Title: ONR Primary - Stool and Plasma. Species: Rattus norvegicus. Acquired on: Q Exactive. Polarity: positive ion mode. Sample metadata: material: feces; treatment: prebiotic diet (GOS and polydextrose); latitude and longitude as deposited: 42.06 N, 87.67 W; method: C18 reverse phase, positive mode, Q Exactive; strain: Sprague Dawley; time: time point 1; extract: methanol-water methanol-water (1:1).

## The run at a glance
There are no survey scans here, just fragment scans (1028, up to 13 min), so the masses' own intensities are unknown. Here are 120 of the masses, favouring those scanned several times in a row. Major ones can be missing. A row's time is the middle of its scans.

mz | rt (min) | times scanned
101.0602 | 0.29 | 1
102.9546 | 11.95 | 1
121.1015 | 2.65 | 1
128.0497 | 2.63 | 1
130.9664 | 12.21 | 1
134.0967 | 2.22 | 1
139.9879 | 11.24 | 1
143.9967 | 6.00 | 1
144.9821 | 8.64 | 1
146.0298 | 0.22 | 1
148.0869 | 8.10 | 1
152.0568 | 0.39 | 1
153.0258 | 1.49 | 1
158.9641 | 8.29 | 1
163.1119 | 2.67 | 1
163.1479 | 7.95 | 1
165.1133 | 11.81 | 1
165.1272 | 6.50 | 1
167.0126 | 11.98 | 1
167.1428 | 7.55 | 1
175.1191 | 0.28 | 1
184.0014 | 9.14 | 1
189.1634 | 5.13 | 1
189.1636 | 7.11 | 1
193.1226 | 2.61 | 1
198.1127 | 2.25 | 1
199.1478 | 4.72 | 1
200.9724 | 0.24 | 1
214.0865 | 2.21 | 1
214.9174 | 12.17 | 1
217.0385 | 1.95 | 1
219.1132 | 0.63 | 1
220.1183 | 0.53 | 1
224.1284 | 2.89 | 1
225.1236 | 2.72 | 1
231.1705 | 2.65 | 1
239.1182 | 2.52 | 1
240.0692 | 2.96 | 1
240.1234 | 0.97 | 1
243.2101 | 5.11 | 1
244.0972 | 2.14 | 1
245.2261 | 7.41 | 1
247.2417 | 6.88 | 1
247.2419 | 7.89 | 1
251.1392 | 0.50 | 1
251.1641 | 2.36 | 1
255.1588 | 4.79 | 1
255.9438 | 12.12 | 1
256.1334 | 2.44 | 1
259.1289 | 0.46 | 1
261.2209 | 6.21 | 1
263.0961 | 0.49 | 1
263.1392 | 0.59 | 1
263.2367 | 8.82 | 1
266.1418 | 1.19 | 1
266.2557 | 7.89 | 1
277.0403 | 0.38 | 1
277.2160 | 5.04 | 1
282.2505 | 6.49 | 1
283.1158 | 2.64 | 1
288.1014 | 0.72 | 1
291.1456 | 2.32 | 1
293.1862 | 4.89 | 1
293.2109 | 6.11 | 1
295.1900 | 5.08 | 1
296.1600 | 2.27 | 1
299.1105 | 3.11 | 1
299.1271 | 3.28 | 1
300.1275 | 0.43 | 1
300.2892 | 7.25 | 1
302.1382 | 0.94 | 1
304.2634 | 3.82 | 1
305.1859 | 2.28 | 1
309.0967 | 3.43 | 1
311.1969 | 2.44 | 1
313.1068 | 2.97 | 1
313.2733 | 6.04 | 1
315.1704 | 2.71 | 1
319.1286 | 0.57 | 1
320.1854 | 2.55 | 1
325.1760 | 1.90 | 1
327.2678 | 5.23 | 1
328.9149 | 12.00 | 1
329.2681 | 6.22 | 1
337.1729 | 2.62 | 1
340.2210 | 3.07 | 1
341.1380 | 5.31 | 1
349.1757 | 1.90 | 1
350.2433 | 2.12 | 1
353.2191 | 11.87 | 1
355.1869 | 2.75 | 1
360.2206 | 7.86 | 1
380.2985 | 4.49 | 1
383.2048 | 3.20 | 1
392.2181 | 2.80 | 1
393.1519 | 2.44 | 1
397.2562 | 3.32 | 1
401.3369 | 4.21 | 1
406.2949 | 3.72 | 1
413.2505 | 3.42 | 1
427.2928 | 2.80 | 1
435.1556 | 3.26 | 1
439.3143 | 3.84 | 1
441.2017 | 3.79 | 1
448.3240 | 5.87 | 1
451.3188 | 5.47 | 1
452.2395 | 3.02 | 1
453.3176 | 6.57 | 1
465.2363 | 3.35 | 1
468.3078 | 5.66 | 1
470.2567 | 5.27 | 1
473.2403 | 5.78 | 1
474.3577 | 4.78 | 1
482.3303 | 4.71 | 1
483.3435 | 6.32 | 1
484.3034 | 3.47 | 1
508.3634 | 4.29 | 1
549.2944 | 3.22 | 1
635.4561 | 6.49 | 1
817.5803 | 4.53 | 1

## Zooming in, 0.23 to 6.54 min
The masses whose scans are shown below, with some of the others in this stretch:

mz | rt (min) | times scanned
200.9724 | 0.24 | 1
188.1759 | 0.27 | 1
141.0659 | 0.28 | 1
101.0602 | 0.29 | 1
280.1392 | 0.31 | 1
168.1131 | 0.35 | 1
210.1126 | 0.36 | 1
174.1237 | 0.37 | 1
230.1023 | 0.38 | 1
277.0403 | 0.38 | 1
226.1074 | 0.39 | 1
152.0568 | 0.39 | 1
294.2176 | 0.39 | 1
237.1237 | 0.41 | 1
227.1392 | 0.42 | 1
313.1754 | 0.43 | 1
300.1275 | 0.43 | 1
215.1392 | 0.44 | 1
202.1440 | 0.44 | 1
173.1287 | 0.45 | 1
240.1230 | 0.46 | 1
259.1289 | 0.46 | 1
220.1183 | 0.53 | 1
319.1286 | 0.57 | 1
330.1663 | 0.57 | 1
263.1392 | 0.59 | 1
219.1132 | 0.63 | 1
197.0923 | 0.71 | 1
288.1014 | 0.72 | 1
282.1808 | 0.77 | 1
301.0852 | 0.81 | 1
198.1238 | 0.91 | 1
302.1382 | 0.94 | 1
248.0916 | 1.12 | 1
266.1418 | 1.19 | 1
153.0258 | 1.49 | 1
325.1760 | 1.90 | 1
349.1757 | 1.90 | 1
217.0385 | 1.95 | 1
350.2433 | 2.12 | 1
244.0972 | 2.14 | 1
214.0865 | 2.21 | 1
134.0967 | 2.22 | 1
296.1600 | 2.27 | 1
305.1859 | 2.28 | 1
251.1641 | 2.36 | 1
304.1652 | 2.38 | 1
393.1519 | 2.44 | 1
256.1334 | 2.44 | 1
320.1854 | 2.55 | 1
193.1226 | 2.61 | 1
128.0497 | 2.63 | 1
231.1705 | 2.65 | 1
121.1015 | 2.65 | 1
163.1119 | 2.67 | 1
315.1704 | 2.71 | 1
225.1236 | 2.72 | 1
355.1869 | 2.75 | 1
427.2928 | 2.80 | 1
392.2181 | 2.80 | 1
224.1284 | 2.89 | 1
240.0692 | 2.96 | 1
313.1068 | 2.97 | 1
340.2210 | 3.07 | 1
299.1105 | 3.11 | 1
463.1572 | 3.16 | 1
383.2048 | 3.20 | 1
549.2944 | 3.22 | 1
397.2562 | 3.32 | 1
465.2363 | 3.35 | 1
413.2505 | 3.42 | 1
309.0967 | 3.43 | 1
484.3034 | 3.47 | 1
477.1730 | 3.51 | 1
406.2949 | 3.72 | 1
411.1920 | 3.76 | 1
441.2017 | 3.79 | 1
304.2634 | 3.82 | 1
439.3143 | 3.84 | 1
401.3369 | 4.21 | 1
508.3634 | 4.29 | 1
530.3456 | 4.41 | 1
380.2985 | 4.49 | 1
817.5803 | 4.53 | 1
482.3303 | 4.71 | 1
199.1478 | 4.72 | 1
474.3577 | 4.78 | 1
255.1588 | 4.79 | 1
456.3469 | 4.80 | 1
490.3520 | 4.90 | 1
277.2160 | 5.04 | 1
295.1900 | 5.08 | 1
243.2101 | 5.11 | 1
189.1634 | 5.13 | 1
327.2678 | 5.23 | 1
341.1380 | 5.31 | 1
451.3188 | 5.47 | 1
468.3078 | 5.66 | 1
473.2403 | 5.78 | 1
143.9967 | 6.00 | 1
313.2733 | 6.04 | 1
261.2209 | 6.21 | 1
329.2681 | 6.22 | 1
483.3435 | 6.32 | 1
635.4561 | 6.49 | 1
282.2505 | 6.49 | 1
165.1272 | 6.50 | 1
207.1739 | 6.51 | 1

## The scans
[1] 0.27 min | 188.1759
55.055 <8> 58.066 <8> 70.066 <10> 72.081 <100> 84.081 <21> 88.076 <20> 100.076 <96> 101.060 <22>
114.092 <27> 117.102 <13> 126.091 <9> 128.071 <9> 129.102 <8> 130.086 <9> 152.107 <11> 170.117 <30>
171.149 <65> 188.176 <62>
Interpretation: Ion C9H22N3O+, likely [M+H]+ of C9H21N3O; structure open. Class: Carboximidic acids and derivatives.
Fragment ions:
m/z 188.176 C9H22N3O+ (precursor)
m/z 171.149 C9H19N2O+ (loss of NH3)
m/z 129.102 C6H13N2O+ (loss of C3H9N)
m/z 117.102 C5H13N2O+ (loss of C4H9N)
m/z 114.092 C6H12NO+ (loss of C3H10N2)
m/z 100.076 C5H10NO+ (loss of C4H12N2)
m/z 88.076 C4H10NO+
m/z 84.081 C5H10N+
m/z 72.081 C4H10N+
m/z 70.066 C4H8N+
m/z 58.066 C3H8N+
m/z 55.055 C4H7+
Candidates for C9H21N3O [M+H]+, with the chance of each:
N1-Acetylspermidine, CC(=O)NCCCNCCCCN (28%)
none of these (72%)

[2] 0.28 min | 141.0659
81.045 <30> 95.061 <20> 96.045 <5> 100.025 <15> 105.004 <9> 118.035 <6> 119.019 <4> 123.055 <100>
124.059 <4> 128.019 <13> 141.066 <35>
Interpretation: Ion C6H9N2O2+, likely [M+H]+ of C6H8N2O2; structure open.
Fragment ions:
m/z 141.066 C6H9N2O2+ (precursor)
m/z 123.055 C6H7N2O+ (loss of H2O)
m/z 96.045 C5H6NO+ (loss of CH3NO)
m/z 95.061 C5H7N2+ (loss of CH2O2)
m/z 81.045 C4H5N2+ (loss of C2H4O2)
Candidates for C6H8N2O2 [M+H]+, with the chance of each:
imidazole propionate, O=C(O)CCc1c[nH]cn1 (47%)
2-(1,2-dihydropyrazin-2-yl)acetic acid, O=C(O)CC1C=NC=CN1 (5%)
none of these (48%)

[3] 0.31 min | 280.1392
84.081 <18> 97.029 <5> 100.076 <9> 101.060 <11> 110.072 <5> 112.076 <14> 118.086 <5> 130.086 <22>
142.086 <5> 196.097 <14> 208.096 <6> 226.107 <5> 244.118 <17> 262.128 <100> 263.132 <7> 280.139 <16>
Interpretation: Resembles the [M+H]+ spectrum of a known compound (CC(CO)NC(C=O)C(O)C(O)C(O)CO, m/z 238.1285); the precursor differs by +C2H2O. 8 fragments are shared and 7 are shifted. Formula C11H21NO7, [M+H]+. The scaffold is a hypothesis.
Fragment ions:
m/z 280.139 C11H22NO7+ (precursor)
m/z 262.128 C11H20NO6+ (loss of H2O)
m/z 244.118 C11H18NO5+ (loss of 2 H2O)
m/z 226.107 C11H16NO4+ (loss of 3 H2O)
m/z 196.097 C10H14NO3+
m/z 142.086 C7H12NO2+
m/z 130.086 C6H12NO2+
m/z 118.086 C5H12NO2+
m/z 112.076 C6H10NO+
m/z 100.076 C5H10NO+
m/z 97.029 C5H5O2+
m/z 84.081 C5H10N+

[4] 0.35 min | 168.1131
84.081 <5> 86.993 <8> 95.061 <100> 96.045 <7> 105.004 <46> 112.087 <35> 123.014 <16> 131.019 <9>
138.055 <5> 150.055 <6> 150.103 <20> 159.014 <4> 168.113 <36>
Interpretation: Ion C8H14N3O+, likely [M+H]+ of C8H13N3O; structure open. Class: Azoles.
Fragment ions:
m/z 168.113 C8H14N3O+ (precursor)
m/z 150.103 C8H12N3+ (loss of H2O)
m/z 112.087 C5H10N3+ (loss of C3H4O)
m/z 96.045 C5H6NO+ (loss of C3H8N2)
m/z 95.061 C5H7N2+ (loss of C3H7NO)
m/z 84.081 C5H10N+ (loss of C3H4N2O)
Candidates for C8H13N3O [M+H]+, with the chance of each:
N-[2-(1H-imidazol-5-yl)ethyl]propanamide, CCC(=O)NCCc1cnc[nH]1 (in silico) (11%)
none of these (89%)

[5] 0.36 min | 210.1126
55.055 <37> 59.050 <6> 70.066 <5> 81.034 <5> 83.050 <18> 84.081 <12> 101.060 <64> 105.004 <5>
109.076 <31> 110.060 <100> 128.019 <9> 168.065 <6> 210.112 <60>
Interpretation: The ion is C11H16NO3+.
Fragment ions:
m/z 210.112 C11H16NO3+ (precursor)
m/z 168.065 C8H10NO3+ (loss of C3H6)
m/z 110.060 C6H8NO+
m/z 101.060 C5H9O2+
m/z 84.081 C5H10N+
m/z 83.050 C5H7O+
m/z 81.034 C5H5O+
m/z 70.066 C4H8N+
m/z 59.050 C3H7O+
m/z 55.055 C4H7+
Candidates for C11H15NO3 [M+H]+, with the chance of each:
5-(4-methyl-2-oxo-1-pyridinyl)pentanoic acid, Cc1ccn(CCCCC(=O)O)c(=O)c1 (6%)
5-(3-methyl-2-oxo-1-pyridinyl)pentanoic acid, Cc1cccn(CCCCC(=O)O)c1=O (4%)
none of these (90%)

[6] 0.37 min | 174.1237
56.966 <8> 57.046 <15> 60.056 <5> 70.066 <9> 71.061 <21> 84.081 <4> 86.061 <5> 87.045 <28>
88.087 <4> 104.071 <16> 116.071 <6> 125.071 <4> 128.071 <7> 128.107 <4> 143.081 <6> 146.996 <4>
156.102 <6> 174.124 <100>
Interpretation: Ion C7H16N3O2+, likely [M+H]+ of C7H15N3O2; structure open. Class: Carboxylic acids and derivatives.
Fragment ions:
m/z 174.124 C7H16N3O2+ (precursor)
m/z 143.081 C6H11N2O2+ (loss of CH5N)
m/z 128.071 C6H10NO2+ (loss of CH6N2)
m/z 125.071 C6H9N2O+
m/z 116.071 C5H10NO2+ (loss of C2H6N2)
m/z 104.071 C4H10NO2+ (loss of C3H6N2)
m/z 88.087 C3H10N3+ (loss of C4H6O2)
m/z 87.045 C4H7O2+ (loss of C3H9N3)
m/z 86.061 C4H8NO+ (loss of C3H8N2O)
m/z 84.081 C5H10N+ (loss of C2H6N2O2)
m/z 71.061 C3H7N2+
m/z 70.066 C4H8N+
m/z 57.046 C2H5N2+
Candidates for C7H15N3O2 [M+H]+, with the chance of each:
CN=C(NC)NCCCC(=O)O (in silico) (21%)
none of these (79%)

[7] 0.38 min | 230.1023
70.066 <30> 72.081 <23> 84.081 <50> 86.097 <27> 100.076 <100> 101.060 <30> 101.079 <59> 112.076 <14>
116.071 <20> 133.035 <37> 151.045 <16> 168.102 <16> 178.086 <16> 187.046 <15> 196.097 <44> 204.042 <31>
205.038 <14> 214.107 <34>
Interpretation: Ion C10H16NO5+, likely [M+H]+ of C10H15NO5; structure open.
Fragment ions:
m/z 168.102 C9H14NO2+ (loss of CH2O3)
m/z 116.071 C5H10NO2+
m/z 112.076 C6H10NO+
m/z 101.060 C5H9O2+
m/z 100.076 C5H10NO+
m/z 86.097 C5H12N+
m/z 84.081 C5H10N+
m/z 72.081 C4H10N+
m/z 70.066 C4H8N+

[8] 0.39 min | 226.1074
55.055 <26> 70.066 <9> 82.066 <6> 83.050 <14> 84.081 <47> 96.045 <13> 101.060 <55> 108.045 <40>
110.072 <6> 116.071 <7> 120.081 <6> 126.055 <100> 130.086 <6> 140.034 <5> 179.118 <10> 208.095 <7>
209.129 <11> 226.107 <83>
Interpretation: The ion is C11H16NO4+.
Fragment ions:
m/z 226.107 C11H16NO4+ (precursor)
m/z 140.034 C6H6NO3+ (loss of C5H10O)
m/z 130.086 C6H12NO2+ (loss of C5H4O2)
m/z 126.055 C6H8NO2+
m/z 120.081 C8H10N+
m/z 116.071 C5H10NO2+
m/z 108.045 C6H6NO+
m/z 101.060 C5H9O2+
m/z 96.045 C5H6NO+
m/z 84.081 C5H10N+
m/z 83.050 C5H7O+
m/z 82.066 C5H8N+
m/z 70.066 C4H8N+
m/z 55.055 C4H7+
Candidates for C11H15NO4 [M+H]+, with the chance of each:
5-(3-hydroxy-2-methyl-4-oxo-1-pyridinyl)pentanoic acid, Cc1c(O)c(=O)ccn1CCCCC(=O)O (27%)
none of these (73%)

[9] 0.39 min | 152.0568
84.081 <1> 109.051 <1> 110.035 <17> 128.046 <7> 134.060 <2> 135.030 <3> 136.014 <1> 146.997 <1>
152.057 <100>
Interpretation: The ion is C5H6N5O+. Class: Imidazopyrimidines.
Fragment ions:
m/z 152.057 C5H6N5O+ (precursor)
m/z 135.030 C5H3N4O+ (loss of NH3)
m/z 110.035 C4H4N3O+ (loss of CH2N2)
m/z 109.051 C4H5N4+ (loss of HNCO)

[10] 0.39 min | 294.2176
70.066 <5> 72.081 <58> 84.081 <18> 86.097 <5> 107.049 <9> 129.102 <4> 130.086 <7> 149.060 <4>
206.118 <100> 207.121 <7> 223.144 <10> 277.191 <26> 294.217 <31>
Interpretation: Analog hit: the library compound | NCCCCNCCCNC(=O)C=Cc1ccccc1 | [M+H]+ | delta +18.0106 | +H2O. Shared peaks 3, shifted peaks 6. Ion formula C16H28N3O2+. Treat the relationship as a lead only.
Fragment ions:
m/z 294.217 C16H28N3O2+ (precursor)
m/z 277.191 C16H25N2O2+ (loss of NH3)
m/z 223.144 C12H19N2O2+ (loss of C4H9N)
m/z 206.118 C12H16NO2+ (loss of C4H12N2)
m/z 149.060 C9H9O2+
m/z 72.081 C4H10N+

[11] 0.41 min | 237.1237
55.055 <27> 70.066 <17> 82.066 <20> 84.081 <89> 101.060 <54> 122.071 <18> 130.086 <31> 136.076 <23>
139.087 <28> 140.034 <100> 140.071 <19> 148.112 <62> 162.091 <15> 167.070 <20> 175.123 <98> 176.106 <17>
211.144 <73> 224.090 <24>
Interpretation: Ion C12H17N2O3+, likely [M+H]+ of C12H16N2O3; structure open. A better scan would help confirm this.
Fragment ions:
m/z 176.106 C11H14NO+ (loss of CH3NO2)
m/z 175.123 C11H15N2+ (loss of CH2O3)
m/z 167.070 C9H11O3+ (loss of C3H6N2)
m/z 162.091 C10H12NO+ (loss of C2H5NO2)
m/z 148.112 C10H14N+ (loss of C2H3NO3)
m/z 140.071 C7H10NO2+ (loss of C5H7NO)
m/z 140.034 C6H6NO3+ (loss of C6H11N)
m/z 139.087 C7H11N2O+ (loss of C5H6O2)
m/z 136.076 C8H10NO+
m/z 130.086 C6H12NO2+
m/z 101.060 C5H9O2+
m/z 84.081 C5H10N+
m/z 82.066 C5H8N+
m/z 70.066 C4H8N+
m/z 55.055 C4H7+

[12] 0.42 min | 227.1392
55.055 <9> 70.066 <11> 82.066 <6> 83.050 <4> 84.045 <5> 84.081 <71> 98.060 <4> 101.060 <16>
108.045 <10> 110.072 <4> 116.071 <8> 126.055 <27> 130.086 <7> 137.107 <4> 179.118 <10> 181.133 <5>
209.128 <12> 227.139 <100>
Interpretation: The ion is C11H19N2O3+.
Fragment ions:
m/z 227.139 C11H19N2O3+ (precursor)
m/z 209.128 C11H17N2O2+ (loss of H2O)
m/z 181.133 C10H17N2O+ (loss of CH2O2)
m/z 179.118 C10H15N2O+ (loss of CH4O2)
m/z 137.107 C8H13N2+ (loss of C3H6O3)
m/z 130.086 C6H12NO2+ (loss of C5H7NO)
m/z 126.055 C6H8NO2+
m/z 116.071 C5H10NO2+
m/z 108.045 C6H6NO+
m/z 101.060 C5H9O2+
m/z 98.060 C5H8NO+
m/z 84.081 C5H10N+
m/z 84.045 C4H6NO+
m/z 83.050 C5H7O+
m/z 82.066 C5H8N+
m/z 70.066 C4H8N+
m/z 55.055 C4H7+

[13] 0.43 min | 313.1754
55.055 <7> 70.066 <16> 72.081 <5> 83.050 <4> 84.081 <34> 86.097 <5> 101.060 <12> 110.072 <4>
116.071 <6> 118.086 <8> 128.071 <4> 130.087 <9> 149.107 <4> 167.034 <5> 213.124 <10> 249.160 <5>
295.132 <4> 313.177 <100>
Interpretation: C15H25N2O5+ fits the precursor's mass; [M+H]+ of C15H24N2O5. Structure not assigned.
Fragment ions:
m/z 313.177 C15H25N2O5+ (precursor)
m/z 249.160 C14H21N2O2+ (loss of CH2O2 + H2O)
m/z 213.124 C10H17N2O3+
m/z 167.034 C8H7O4+
m/z 149.107 C9H13N2+
m/z 130.087 C6H12NO2+
m/z 128.071 C6H10NO2+
m/z 118.086 C5H12NO2+
m/z 116.071 C5H10NO2+
m/z 101.060 C5H9O2+
m/z 86.097 C5H12N+
m/z 84.081 C5H10N+
m/z 83.050 C5H7O+
m/z 72.081 C4H10N+
m/z 70.066 C4H8N+
m/z 55.055 C4H7+

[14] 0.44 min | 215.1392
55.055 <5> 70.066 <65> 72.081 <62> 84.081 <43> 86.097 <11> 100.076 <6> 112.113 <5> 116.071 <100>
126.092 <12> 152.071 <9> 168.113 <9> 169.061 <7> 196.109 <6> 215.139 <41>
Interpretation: C10H18N2O3, [M+H]+: Valylproline or an isomer (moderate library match). CC(C)C(N)C(=O)N1CCCC1C(=O)O. Class: Carboxylic acids and derivatives.
Fragment ions:
m/z 215.139 C10H19N2O3+ (precursor)
m/z 152.071 C8H10NO2+
m/z 116.071 C5H10NO2+ (loss of C5H9NO)
m/z 86.097 C5H12N+
m/z 84.081 C5H10N+
m/z 72.081 C4H10N+
m/z 70.066 C4H8N+
m/z 55.055 C4H7+

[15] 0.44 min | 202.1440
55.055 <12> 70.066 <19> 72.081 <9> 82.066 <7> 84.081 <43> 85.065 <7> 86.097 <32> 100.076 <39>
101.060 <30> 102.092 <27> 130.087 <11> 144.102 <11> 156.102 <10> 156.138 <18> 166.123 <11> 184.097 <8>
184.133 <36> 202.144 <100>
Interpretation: Ion C10H20NO3+, likely [M+H]+ of C10H19NO3; structure open.
Fragment ions:
m/z 202.144 C10H20NO3+ (precursor)
m/z 184.133 C10H18NO2+ (loss of H2O)
m/z 166.123 C10H16NO+ (loss of 2 H2O)
m/z 156.138 C9H18NO+ (loss of CH2O2)
m/z 156.102 C8H14NO2+ (loss of C2H6O)
m/z 144.102 C7H14NO2+ (loss of C3H6O)
m/z 130.087 C6H12NO2+ (loss of C4H8O)
m/z 102.092 C5H12NO+
m/z 101.060 C5H9O2+
m/z 100.076 C5H10NO+
m/z 86.097 C5H12N+
m/z 85.065 C5H9O+
m/z 84.081 C5H10N+
m/z 82.066 C5H8N+
m/z 72.081 C4H10N+
m/z 70.066 C4H8N+
m/z 55.055 C4H7+
Candidates for C10H19NO3 [M+H]+, with the chance of each:
CC(=O)CC(C)NC(C(=O)O)C(C)C (10%)
none of these (90%)

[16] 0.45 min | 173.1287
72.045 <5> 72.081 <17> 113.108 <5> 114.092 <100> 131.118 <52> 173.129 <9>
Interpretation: Level 2: N-(4-acetamidobutyl)acetamide | C8H16N2O2 | [M+H]+ | N(CCCCNC(C)=O)C(C)=O. Class: Organic acids and derivatives / Carboxylic acids and derivatives.
Fragment ions:
m/z 173.129 C8H17N2O2+ (precursor)
m/z 131.118 C6H15N2O+ (loss of C2H2O)
m/z 114.092 C6H12NO+ (loss of C2H5NO)
m/z 113.108 C6H13N2+ (loss of C2H4O2)
m/z 72.081 C4H10N+
m/z 72.045 C3H6NO+

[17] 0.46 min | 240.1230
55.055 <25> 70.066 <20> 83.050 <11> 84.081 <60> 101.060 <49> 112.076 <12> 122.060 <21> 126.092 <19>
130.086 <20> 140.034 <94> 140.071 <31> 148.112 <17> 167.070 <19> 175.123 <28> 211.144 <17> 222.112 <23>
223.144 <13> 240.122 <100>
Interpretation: The ion is C12H18NO4+.
Fragment ions:
m/z 240.122 C12H18NO4+ (precursor)
m/z 167.070 C9H11O3+ (loss of C3H7NO)
m/z 148.112 C10H14N+ (loss of C2H4O4)
m/z 140.071 C7H10NO2+
m/z 140.034 C6H6NO3+
m/z 130.086 C6H12NO2+
m/z 126.092 C7H12NO+
m/z 122.060 C7H8NO+
m/z 112.076 C6H10NO+
m/z 101.060 C5H9O2+
m/z 84.081 C5H10N+
m/z 83.050 C5H7O+
m/z 70.066 C4H8N+
m/z 55.055 C4H7+
Candidates for C12H17NO4 [M+H]+, with the chance of each:
O=C(O)C1(NCc2ccc(CO)o2)CCCC1 (14%)
none of these (86%)

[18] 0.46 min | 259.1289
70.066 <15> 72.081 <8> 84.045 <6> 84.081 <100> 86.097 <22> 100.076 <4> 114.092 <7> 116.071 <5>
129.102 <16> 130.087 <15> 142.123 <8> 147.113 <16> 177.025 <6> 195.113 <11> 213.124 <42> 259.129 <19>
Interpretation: Ion C11H19N2O5+, likely [M+H]+ of C11H18N2O5; structure open. Class: Carboxylic acids and derivatives.
Fragment ions:
m/z 259.129 C11H19N2O5+ (precursor)
m/z 213.124 C10H17N2O3+ (loss of CH2O2)
m/z 195.113 C10H15N2O2+ (loss of CH2O2 + H2O)
m/z 147.113 C6H15N2O2+
m/z 142.123 C8H16NO+
m/z 130.087 C6H12NO2+
m/z 129.102 C6H13N2O+
m/z 116.071 C5H10NO2+
m/z 114.092 C6H12NO+
m/z 100.076 C5H10NO+
m/z 86.097 C5H12N+
m/z 84.081 C5H10N+
m/z 84.045 C4H6NO+
m/z 72.081 C4H10N+
m/z 70.066 C4H8N+

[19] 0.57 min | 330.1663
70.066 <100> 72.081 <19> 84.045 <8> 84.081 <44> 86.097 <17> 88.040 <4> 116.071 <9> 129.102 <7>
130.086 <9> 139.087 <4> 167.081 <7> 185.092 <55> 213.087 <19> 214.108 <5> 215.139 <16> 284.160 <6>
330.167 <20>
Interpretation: Ion C14H24N3O6+, likely [M+H]+ of C14H23N3O6; structure open.
Fragment ions:
m/z 330.167 C14H24N3O6+ (precursor)
m/z 215.139 C10H19N2O3+
m/z 214.108 C10H16NO4+
m/z 213.087 C9H13N2O4+
m/z 185.092 C8H13N2O3+
m/z 167.081 C8H11N2O2+
m/z 139.087 C7H11N2O+
m/z 130.086 C6H12NO2+
m/z 129.102 C6H13N2O+
m/z 116.071 C5H10NO2+
m/z 88.040 C3H6NO2+
m/z 86.097 C5H12N+
m/z 84.081 C5H10N+
m/z 84.045 C4H6NO+
m/z 72.081 C4H10N+
m/z 70.066 C4H8N+

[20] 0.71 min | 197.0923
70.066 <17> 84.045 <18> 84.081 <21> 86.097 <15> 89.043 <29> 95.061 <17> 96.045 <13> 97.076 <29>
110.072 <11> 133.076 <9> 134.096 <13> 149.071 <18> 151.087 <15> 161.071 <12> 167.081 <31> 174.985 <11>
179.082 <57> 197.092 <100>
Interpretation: Best ion formula, uncertain: C9H13N2O3+.
Fragment ions:
m/z 197.092 C9H13N2O3+ (precursor)
m/z 179.082 C9H11N2O2+ (loss of H2O)
m/z 167.081 C8H11N2O2+ (loss of CH2O)
m/z 161.071 C9H9N2O+ (loss of 2 H2O)
m/z 151.087 C8H11N2O+ (loss of CH2O2)
m/z 149.071 C8H9N2O+ (loss of CH4O2)
m/z 133.076 C8H9N2+ (loss of CH2O2 + H2O)
m/z 97.076 C5H9N2+
m/z 96.045 C5H6NO+
m/z 95.061 C5H7N2+
m/z 84.081 C5H10N+
m/z 84.045 C4H6NO+
m/z 70.066 C4H8N+

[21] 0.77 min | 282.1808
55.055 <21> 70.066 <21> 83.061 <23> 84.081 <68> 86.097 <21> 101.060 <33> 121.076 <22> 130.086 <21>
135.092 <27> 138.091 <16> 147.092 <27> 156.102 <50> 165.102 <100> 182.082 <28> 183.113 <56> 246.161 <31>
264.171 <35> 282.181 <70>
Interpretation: The ion is C14H24N3O3+.
Fragment ions:
m/z 282.181 C14H24N3O3+ (precursor)
m/z 264.171 C14H22N3O2+ (loss of H2O)
m/z 246.161 C14H20N3O+ (loss of 2 H2O)
m/z 183.113 C9H15N2O2+ (loss of C5H9NO)
m/z 182.082 C9H12NO3+
m/z 165.102 C9H13N2O+
m/z 156.102 C8H14NO2+
m/z 147.092 C9H11N2+
m/z 138.091 C8H12NO+
m/z 135.092 C8H11N2+
m/z 130.086 C6H12NO2+
m/z 121.076 C7H9N2+
m/z 101.060 C5H9O2+
m/z 86.097 C5H12N+
m/z 84.081 C5H10N+
m/z 83.061 C4H7N2+
m/z 70.066 C4H8N+
m/z 55.055 C4H7+

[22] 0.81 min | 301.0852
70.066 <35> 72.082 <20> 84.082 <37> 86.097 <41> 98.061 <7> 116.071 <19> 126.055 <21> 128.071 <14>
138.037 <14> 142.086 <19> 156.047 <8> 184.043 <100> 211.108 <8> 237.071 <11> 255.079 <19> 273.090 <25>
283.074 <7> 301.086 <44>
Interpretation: Ion C12H17N2O5S+, likely [M+H]+ of C12H16N2O5S; structure open.
Fragment ions:
m/z 301.086 C12H17N2O5S+ (precursor)
m/z 273.090 C11H17N2O4S+ (loss of CO)
m/z 237.071 C11H13N2O2S+ (loss of CH2O2 + H2O)
m/z 211.108 C10H15N2O3+ (loss of C2H2O2S)
m/z 184.043 C8H10NO2S+
m/z 156.047 C7H10NOS+
m/z 142.086 C7H12NO2+
m/z 138.037 C7H8NS+
m/z 128.071 C6H10NO2+
m/z 126.055 C6H8NO2+
m/z 116.071 C5H10NO2+
m/z 98.061 C5H8NO+
m/z 86.097 C5H12N+
m/z 84.082 C5H10N+
m/z 72.082 C4H10N+
m/z 70.066 C4H8N+

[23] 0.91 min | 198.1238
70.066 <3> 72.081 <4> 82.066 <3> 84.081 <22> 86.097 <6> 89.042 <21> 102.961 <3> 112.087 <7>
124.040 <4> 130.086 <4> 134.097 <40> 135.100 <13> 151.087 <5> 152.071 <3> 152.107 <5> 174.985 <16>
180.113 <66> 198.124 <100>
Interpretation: Ion C9H16N3O2+, likely [M+H]+ of C9H15N3O2; structure open.
Fragment ions:
m/z 198.124 C9H16N3O2+ (precursor)
m/z 180.113 C9H14N3O+ (loss of H2O)
m/z 152.071 C8H10NO2+ (loss of CH6N2)
m/z 151.087 C8H11N2O+ (loss of CH5NO)
m/z 130.086 C6H12NO2+ (loss of C3H4N2)
m/z 124.040 C6H6NO2+ (loss of C3H10N2)
m/z 112.087 C5H10N3+ (loss of C4H6O2)
m/z 86.097 C5H12N+
m/z 84.081 C5H10N+
m/z 82.066 C5H8N+
m/z 72.081 C4H10N+
m/z 70.066 C4H8N+
Candidates for C9H15N3O2 [M+H]+, with the chance of each:
O=C(O)CCCNCCc1cnc[nH]1 (in silico) (19%)
none of these (81%)

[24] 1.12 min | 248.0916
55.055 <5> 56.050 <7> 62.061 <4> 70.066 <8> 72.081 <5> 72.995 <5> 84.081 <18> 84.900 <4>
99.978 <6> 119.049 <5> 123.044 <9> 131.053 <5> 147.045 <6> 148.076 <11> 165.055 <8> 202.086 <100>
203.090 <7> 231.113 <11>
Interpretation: Ion C13H14NO4+, likely [M+H]+ of C13H13NO4; structure open. Class: Carboxylic acids and derivatives.
Fragment ions:
m/z 202.086 C12H12NO2+ (loss of CH2O2)
m/z 165.055 C9H9O3+ (loss of C4H5NO)
m/z 148.076 C9H10NO+
m/z 147.045 C9H7O2+
m/z 123.044 C7H7O2+
m/z 119.049 C8H7O+
m/z 84.081 C5H10N+
m/z 70.066 C4H8N+
m/z 56.050 C3H6N+
m/z 55.055 C4H7+
Candidates for C13H13NO4 [M+H]+, with the chance of each:
2-(but-2-ynoylamino)-3-(4-hydroxyphenyl)propanoic acid, CC#CC(=O)NC(Cc1ccc(O)cc1)C(=O)O (45%)
none of these (55%)

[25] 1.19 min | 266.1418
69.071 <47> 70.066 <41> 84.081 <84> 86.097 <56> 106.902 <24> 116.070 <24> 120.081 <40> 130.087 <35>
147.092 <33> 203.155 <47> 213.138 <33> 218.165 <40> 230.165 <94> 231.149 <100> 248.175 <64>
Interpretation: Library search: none. No formula scored well. Losses from the precursor: HCl to 230.165. Small ions: 147.092 C9H11N2+, 130.087 C6H12NO2+, 120.081 C8H10N+, 116.070 C5H10NO2+, 86.097 C5H12N+, 84.081 C5H10N+, 70.066 C4H8N+, 69.071 C5H9+. Often a marker: 120.081 (phenylalanine immonium), 86.097 (leucine or isoleucine immonium), 84.081 (lysine or pipecolate immonium); isomers are possible.

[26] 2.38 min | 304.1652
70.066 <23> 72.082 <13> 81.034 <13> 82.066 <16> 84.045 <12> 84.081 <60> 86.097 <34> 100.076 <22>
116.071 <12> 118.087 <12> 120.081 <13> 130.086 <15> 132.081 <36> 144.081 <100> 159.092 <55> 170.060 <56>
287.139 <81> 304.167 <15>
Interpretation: Ion C16H22N3O3+, likely [M+H]+ of C16H21N3O3; structure open. Class: Carboxylic acids and derivatives.
Fragment ions:
m/z 304.167 C16H22N3O3+ (precursor)
m/z 287.139 C16H19N2O3+ (loss of NH3)
m/z 170.060 C11H8NO+
m/z 159.092 C10H11N2+
m/z 144.081 C10H10N+
m/z 132.081 C9H10N+
m/z 130.086 C6H12NO2+
m/z 120.081 C8H10N+
m/z 118.087 C5H12NO2+
m/z 116.071 C5H10NO2+
m/z 100.076 C5H10NO+
m/z 86.097 C5H12N+
m/z 84.081 C5H10N+
m/z 84.045 C4H6NO+
m/z 82.066 C5H8N+
m/z 81.034 C5H5O+
m/z 72.082 C4H10N+
m/z 70.066 C4H8N+
Candidates for C16H21N3O3 [M+H]+, with the chance of each:
tryptophylvaline, CC(C)C(NC(=O)C(N)Cc1c[nH]c2ccccc12)C(=O)O (40%)
CCCC(NC(=O)C(N)Cc1c[nH]c2ccccc12)C(=O)O (in silico) (6%)
none of these (54%)

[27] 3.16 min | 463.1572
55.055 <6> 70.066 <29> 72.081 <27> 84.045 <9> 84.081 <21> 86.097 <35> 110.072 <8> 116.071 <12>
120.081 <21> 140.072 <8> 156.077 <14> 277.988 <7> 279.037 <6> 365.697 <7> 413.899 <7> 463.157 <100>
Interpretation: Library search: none. Candidate ion formulas, none certain: C19H23N6O8+, score 0.09. Small ions: 156.077 C6H10N3O2+, 120.081 C8H10N+, 116.071 C5H10NO2+, 86.097 C5H12N+, 84.081 C5H10N+, 84.045 C4H6NO+, 72.081 C4H10N+, 70.066 C4H8N+. Often a marker: 120.081 (phenylalanine immonium), 86.097 (leucine or isoleucine immonium), 84.081 (lysine or pipecolate immonium); isomers are possible.

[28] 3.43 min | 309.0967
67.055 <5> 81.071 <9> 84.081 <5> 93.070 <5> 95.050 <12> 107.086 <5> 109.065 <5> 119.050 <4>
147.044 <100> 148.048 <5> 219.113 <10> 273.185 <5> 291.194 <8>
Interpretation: The ion is C15H17O7+.
Fragment ions:
m/z 147.044 C9H7O2+
m/z 119.050 C8H7O+
m/z 109.065 C7H9O+
m/z 107.086 C8H11+
m/z 95.050 C6H7O+
m/z 93.070 C7H9+
m/z 81.071 C6H9+
m/z 67.055 C5H7+

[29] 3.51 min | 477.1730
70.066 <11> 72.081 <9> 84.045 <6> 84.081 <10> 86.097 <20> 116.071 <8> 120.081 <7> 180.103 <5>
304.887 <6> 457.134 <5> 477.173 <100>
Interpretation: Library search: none. No formula scored well. Small ions: 120.081 C8H10N+, 116.071 C5H10NO2+, 86.097 C5H12N+, 84.081 C5H10N+, 84.045 C4H6NO+, 72.081 C4H10N+, 70.066 C4H8N+. Often a marker: 120.081 (phenylalanine immonium), 86.097 (leucine or isoleucine immonium), 84.081 (lysine or pipecolate immonium); isomers are possible.

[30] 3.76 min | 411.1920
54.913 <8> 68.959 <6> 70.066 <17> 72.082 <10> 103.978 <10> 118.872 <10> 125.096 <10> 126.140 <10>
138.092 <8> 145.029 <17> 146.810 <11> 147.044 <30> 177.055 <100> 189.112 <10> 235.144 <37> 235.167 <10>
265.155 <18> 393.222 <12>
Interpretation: Ion C23H27N2O5+, likely [M+H]+ of C23H26N2O5; structure open. Class: Cinnamic acids and derivatives.
Fragment ions:
m/z 265.155 C14H21N2O3+
m/z 235.144 C13H19N2O2+
m/z 189.112 C9H17O4+
m/z 177.055 C10H9O3+
m/z 147.044 C9H7O2+
m/z 145.029 C9H5O2+
m/z 138.092 C8H12NO+
m/z 125.096 C8H13O+
m/z 72.082 C4H10N+
m/z 70.066 C4H8N+
Candidates for C23H26N2O5 [M+H]+, with the chance of each:
COc1cc(C=CC(=O)NCCCCNC(=O)C=Cc2ccc(O)cc2)ccc1O (52%)
Coumaroyl feruloylputrescine, COc1cc(C=CC(=O)N(CCCCN)C(=O)C=Cc2ccc(O)cc2)ccc1O (6%)
none of these (42%)

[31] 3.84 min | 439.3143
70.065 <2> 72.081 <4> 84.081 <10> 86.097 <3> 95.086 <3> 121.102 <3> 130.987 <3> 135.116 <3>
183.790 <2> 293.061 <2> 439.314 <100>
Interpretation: The ion is C22H44N2NaO5+. This ion alone may not settle the call.
Fragment ions:
m/z 439.314 C22H44N2NaO5+ (precursor)
m/z 135.116 C10H15+
m/z 121.102 C9H13+
m/z 95.086 C7H11+
m/z 86.097 C5H12N+
m/z 84.081 C5H10N+
m/z 72.081 C4H10N+
m/z 70.065 C4H8N+

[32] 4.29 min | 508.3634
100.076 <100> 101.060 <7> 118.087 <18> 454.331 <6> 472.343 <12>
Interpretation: Ion C29H50NO6+, likely [M+H]+ of C29H49NO6; structure open. Class: Steroids and steroid derivatives.
Fragment ions:
m/z 472.343 C29H46NO4+ (loss of 2 H2O)
m/z 454.331 C29H44NO3+ (loss of 3 H2O)
m/z 118.087 C5H12NO2+
m/z 101.060 C5H9O2+
m/z 100.076 C5H10NO+

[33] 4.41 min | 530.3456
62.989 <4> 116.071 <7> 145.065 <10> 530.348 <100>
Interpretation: The ion is C29H49NNaO6+. This ion alone may not settle the call.
Fragment ions:
m/z 530.348 C29H49NNaO6+ (precursor)
m/z 145.065 C10H9O+
m/z 116.071 C5H10NO2+

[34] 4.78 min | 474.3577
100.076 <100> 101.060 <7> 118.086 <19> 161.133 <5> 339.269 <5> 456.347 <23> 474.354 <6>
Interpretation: The ion is C29H48NO4+.
Fragment ions:
m/z 474.354 C29H48NO4+ (precursor)
m/z 456.347 C29H46NO3+ (loss of H2O)
m/z 339.269 C24H35O+
m/z 161.133 C12H17+
m/z 118.086 C5H12NO2+
m/z 101.060 C5H9O2+
m/z 100.076 C5H10NO+

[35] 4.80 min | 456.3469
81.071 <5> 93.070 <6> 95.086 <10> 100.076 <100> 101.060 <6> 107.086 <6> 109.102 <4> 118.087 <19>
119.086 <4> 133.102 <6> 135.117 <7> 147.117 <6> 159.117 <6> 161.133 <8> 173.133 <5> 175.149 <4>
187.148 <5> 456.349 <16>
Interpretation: Best ion formula, uncertain: C29H46NO3+. May be an in-source fragment.
Fragment ions:
m/z 456.349 C29H46NO3+ (precursor)
m/z 187.148 C14H19+
m/z 175.149 C13H19+
m/z 173.133 C13H17+
m/z 161.133 C12H17+
m/z 159.117 C12H15+
m/z 147.117 C11H15+
m/z 135.117 C10H15+
m/z 133.102 C10H13+
m/z 119.086 C9H11+
m/z 118.087 C5H12NO2+
m/z 109.102 C8H13+
m/z 107.086 C8H11+
m/z 101.060 C5H9O2+
m/z 100.076 C5H10NO+
m/z 95.086 C7H11+
m/z 93.070 C7H9+
m/z 81.071 C6H9+

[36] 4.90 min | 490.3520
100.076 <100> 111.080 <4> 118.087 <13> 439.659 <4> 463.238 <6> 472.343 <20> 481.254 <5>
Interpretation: Formula only (level 4): ion C29H48NO5+; adduct uncertain.
Fragment ions:
m/z 472.343 C29H46NO4+ (loss of H2O)
m/z 118.087 C5H12NO2+
m/z 111.080 C7H11O+
m/z 100.076 C5H10NO+

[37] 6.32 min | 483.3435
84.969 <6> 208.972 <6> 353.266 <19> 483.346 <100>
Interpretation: Best ion formula, uncertain: C29H48NaO4+.
Fragment ions:
m/z 483.346 C29H48NaO4+ (precursor)
m/z 353.266 C19H38NaO4+

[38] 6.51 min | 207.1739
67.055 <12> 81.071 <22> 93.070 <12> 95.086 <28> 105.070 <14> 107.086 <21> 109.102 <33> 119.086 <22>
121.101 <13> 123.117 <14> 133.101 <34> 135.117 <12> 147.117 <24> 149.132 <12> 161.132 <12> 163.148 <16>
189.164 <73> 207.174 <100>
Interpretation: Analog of b-Caryophyllene oxide (C=C1CCC2OC2(C)CCC2C1CC2(C)C); mass difference -14.0157, -CH2. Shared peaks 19, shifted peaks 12. So [M+H]+ of C14H22O. Probably one CH2 fewer (demethylated form or lower homolog); the site is not known. The formula is firmer than the structure.
Fragment ions:
m/z 207.174 C14H23O+ (precursor)
m/z 189.164 C14H21+ (loss of H2O)
m/z 163.148 C12H19+ (loss of C2H4O)
m/z 161.132 C12H17+ (loss of C2H6O)
m/z 149.132 C11H17+ (loss of C3H6O)
m/z 147.117 C11H15+ (loss of C3H8O)
m/z 135.117 C10H15+ (loss of C4H8O)
m/z 133.101 C10H13+ (loss of C4H10O)
m/z 123.117 C9H15+ (loss of C5H8O)
m/z 121.101 C9H13+ (loss of C5H10O)
m/z 119.086 C9H11+ (loss of C5H12O)
m/z 109.102 C8H13+ (loss of C6H10O)
m/z 107.086 C8H11+
m/z 105.070 C8H9+
m/z 95.086 C7H11+
m/z 93.070 C7H9+
m/z 81.071 C6H9+
m/z 67.055 C5H7+

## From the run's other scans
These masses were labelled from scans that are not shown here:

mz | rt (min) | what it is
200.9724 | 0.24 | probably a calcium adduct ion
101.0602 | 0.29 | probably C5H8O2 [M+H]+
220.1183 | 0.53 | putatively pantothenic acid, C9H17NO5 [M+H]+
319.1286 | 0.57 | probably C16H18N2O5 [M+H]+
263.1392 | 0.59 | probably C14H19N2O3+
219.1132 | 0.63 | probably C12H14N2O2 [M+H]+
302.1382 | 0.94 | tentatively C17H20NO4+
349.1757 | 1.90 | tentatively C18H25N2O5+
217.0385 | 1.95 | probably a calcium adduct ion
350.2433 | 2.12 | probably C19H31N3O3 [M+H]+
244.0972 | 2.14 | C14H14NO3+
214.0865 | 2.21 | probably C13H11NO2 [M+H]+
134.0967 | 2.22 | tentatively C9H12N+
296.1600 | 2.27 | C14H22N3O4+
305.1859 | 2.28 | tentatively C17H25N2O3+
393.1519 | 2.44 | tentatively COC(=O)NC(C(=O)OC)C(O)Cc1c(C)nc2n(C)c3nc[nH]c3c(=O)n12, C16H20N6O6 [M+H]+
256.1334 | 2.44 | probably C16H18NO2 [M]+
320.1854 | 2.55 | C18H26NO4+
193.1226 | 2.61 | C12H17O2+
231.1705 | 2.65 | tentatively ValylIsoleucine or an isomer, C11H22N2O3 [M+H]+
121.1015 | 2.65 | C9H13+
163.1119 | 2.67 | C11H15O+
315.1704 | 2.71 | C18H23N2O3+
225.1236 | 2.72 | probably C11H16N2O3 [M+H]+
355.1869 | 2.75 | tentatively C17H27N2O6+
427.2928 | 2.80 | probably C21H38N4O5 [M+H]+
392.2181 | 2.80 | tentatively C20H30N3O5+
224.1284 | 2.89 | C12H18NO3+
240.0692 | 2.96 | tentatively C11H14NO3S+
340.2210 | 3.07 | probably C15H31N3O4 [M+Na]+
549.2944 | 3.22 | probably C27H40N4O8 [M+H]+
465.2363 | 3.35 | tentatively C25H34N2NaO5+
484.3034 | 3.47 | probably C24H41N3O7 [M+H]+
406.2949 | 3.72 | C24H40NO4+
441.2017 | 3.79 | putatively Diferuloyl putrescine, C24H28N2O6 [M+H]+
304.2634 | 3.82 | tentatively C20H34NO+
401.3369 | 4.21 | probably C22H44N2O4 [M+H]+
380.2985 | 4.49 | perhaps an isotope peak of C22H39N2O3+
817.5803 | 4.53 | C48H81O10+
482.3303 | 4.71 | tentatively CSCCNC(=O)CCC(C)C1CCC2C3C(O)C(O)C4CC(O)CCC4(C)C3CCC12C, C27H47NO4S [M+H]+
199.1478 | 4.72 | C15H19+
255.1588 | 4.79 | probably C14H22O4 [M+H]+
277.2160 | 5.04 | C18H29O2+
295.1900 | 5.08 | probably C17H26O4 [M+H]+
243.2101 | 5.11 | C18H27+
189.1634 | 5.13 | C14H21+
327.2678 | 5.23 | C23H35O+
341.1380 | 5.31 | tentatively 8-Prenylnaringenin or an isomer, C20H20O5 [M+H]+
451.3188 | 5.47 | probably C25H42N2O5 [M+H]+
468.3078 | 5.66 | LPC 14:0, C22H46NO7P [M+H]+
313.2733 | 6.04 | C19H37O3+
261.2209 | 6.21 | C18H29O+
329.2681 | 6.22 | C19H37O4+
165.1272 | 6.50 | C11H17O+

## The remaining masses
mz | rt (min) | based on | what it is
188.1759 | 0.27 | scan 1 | probably C9H21N3O [M+H]+
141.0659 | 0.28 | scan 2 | probably C6H8N2O2 [M+H]+
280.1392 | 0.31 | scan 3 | probably C11H21NO7 [M+H]+
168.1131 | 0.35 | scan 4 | probably C8H13N3O [M+H]+
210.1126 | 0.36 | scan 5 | C11H16NO3+
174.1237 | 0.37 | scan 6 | probably C7H15N3O2 [M+H]+
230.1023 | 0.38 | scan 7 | probably C10H15NO5 [M+H]+
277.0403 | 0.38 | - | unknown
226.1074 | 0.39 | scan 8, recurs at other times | C11H16NO4+ (perhaps background, or a peak's tail)
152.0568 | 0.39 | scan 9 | C5H6N5O+
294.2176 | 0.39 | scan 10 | C16H28N3O2+
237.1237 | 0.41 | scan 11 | probably C12H16N2O3 [M+H]+
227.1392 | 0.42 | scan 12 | C11H19N2O3+
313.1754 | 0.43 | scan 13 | probably C15H24N2O5 [M+H]+
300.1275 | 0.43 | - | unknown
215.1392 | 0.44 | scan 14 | tentatively Valylproline or an isomer, C10H18N2O3 [M+H]+
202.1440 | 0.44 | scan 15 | probably C10H19NO3 [M+H]+
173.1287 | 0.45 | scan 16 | putatively N-(4-acetamidobutyl)acetamide, C8H16N2O2 [M+H]+
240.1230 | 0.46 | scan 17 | C12H18NO4+
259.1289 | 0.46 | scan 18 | probably C11H18N2O5 [M+H]+
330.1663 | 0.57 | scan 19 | probably C14H23N3O6 [M+H]+
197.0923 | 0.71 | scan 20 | tentatively C9H13N2O3+
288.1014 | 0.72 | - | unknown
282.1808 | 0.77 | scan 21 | C14H24N3O3+
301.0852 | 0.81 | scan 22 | probably C12H16N2O5S [M+H]+
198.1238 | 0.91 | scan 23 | probably C9H15N3O2 [M+H]+
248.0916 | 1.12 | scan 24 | probably C13H13NO4 [M+H]+
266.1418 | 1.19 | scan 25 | unknown
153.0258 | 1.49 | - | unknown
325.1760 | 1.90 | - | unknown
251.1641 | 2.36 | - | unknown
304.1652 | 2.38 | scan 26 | probably C16H21N3O3 [M+H]+
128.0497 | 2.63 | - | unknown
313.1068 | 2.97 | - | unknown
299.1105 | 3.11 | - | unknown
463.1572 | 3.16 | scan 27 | unknown
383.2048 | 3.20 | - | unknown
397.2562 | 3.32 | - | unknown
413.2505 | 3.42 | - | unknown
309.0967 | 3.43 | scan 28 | C15H17O7+
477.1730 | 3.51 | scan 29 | unknown
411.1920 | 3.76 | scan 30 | probably C23H26N2O5 [M+H]+
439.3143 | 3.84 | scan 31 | probably C22H44N2NaO5+
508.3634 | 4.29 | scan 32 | probably C29H49NO6 [M+H]+
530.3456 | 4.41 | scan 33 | probably C29H49NNaO6+
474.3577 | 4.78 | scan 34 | C29H48NO4+
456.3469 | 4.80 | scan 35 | tentatively C29H46NO3+
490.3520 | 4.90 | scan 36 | C29H48NO5+
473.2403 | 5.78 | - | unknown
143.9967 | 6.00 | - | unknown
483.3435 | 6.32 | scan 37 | tentatively C29H48NaO4+
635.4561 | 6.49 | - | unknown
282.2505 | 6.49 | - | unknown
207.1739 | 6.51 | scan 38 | probably C14H22O [M+H]+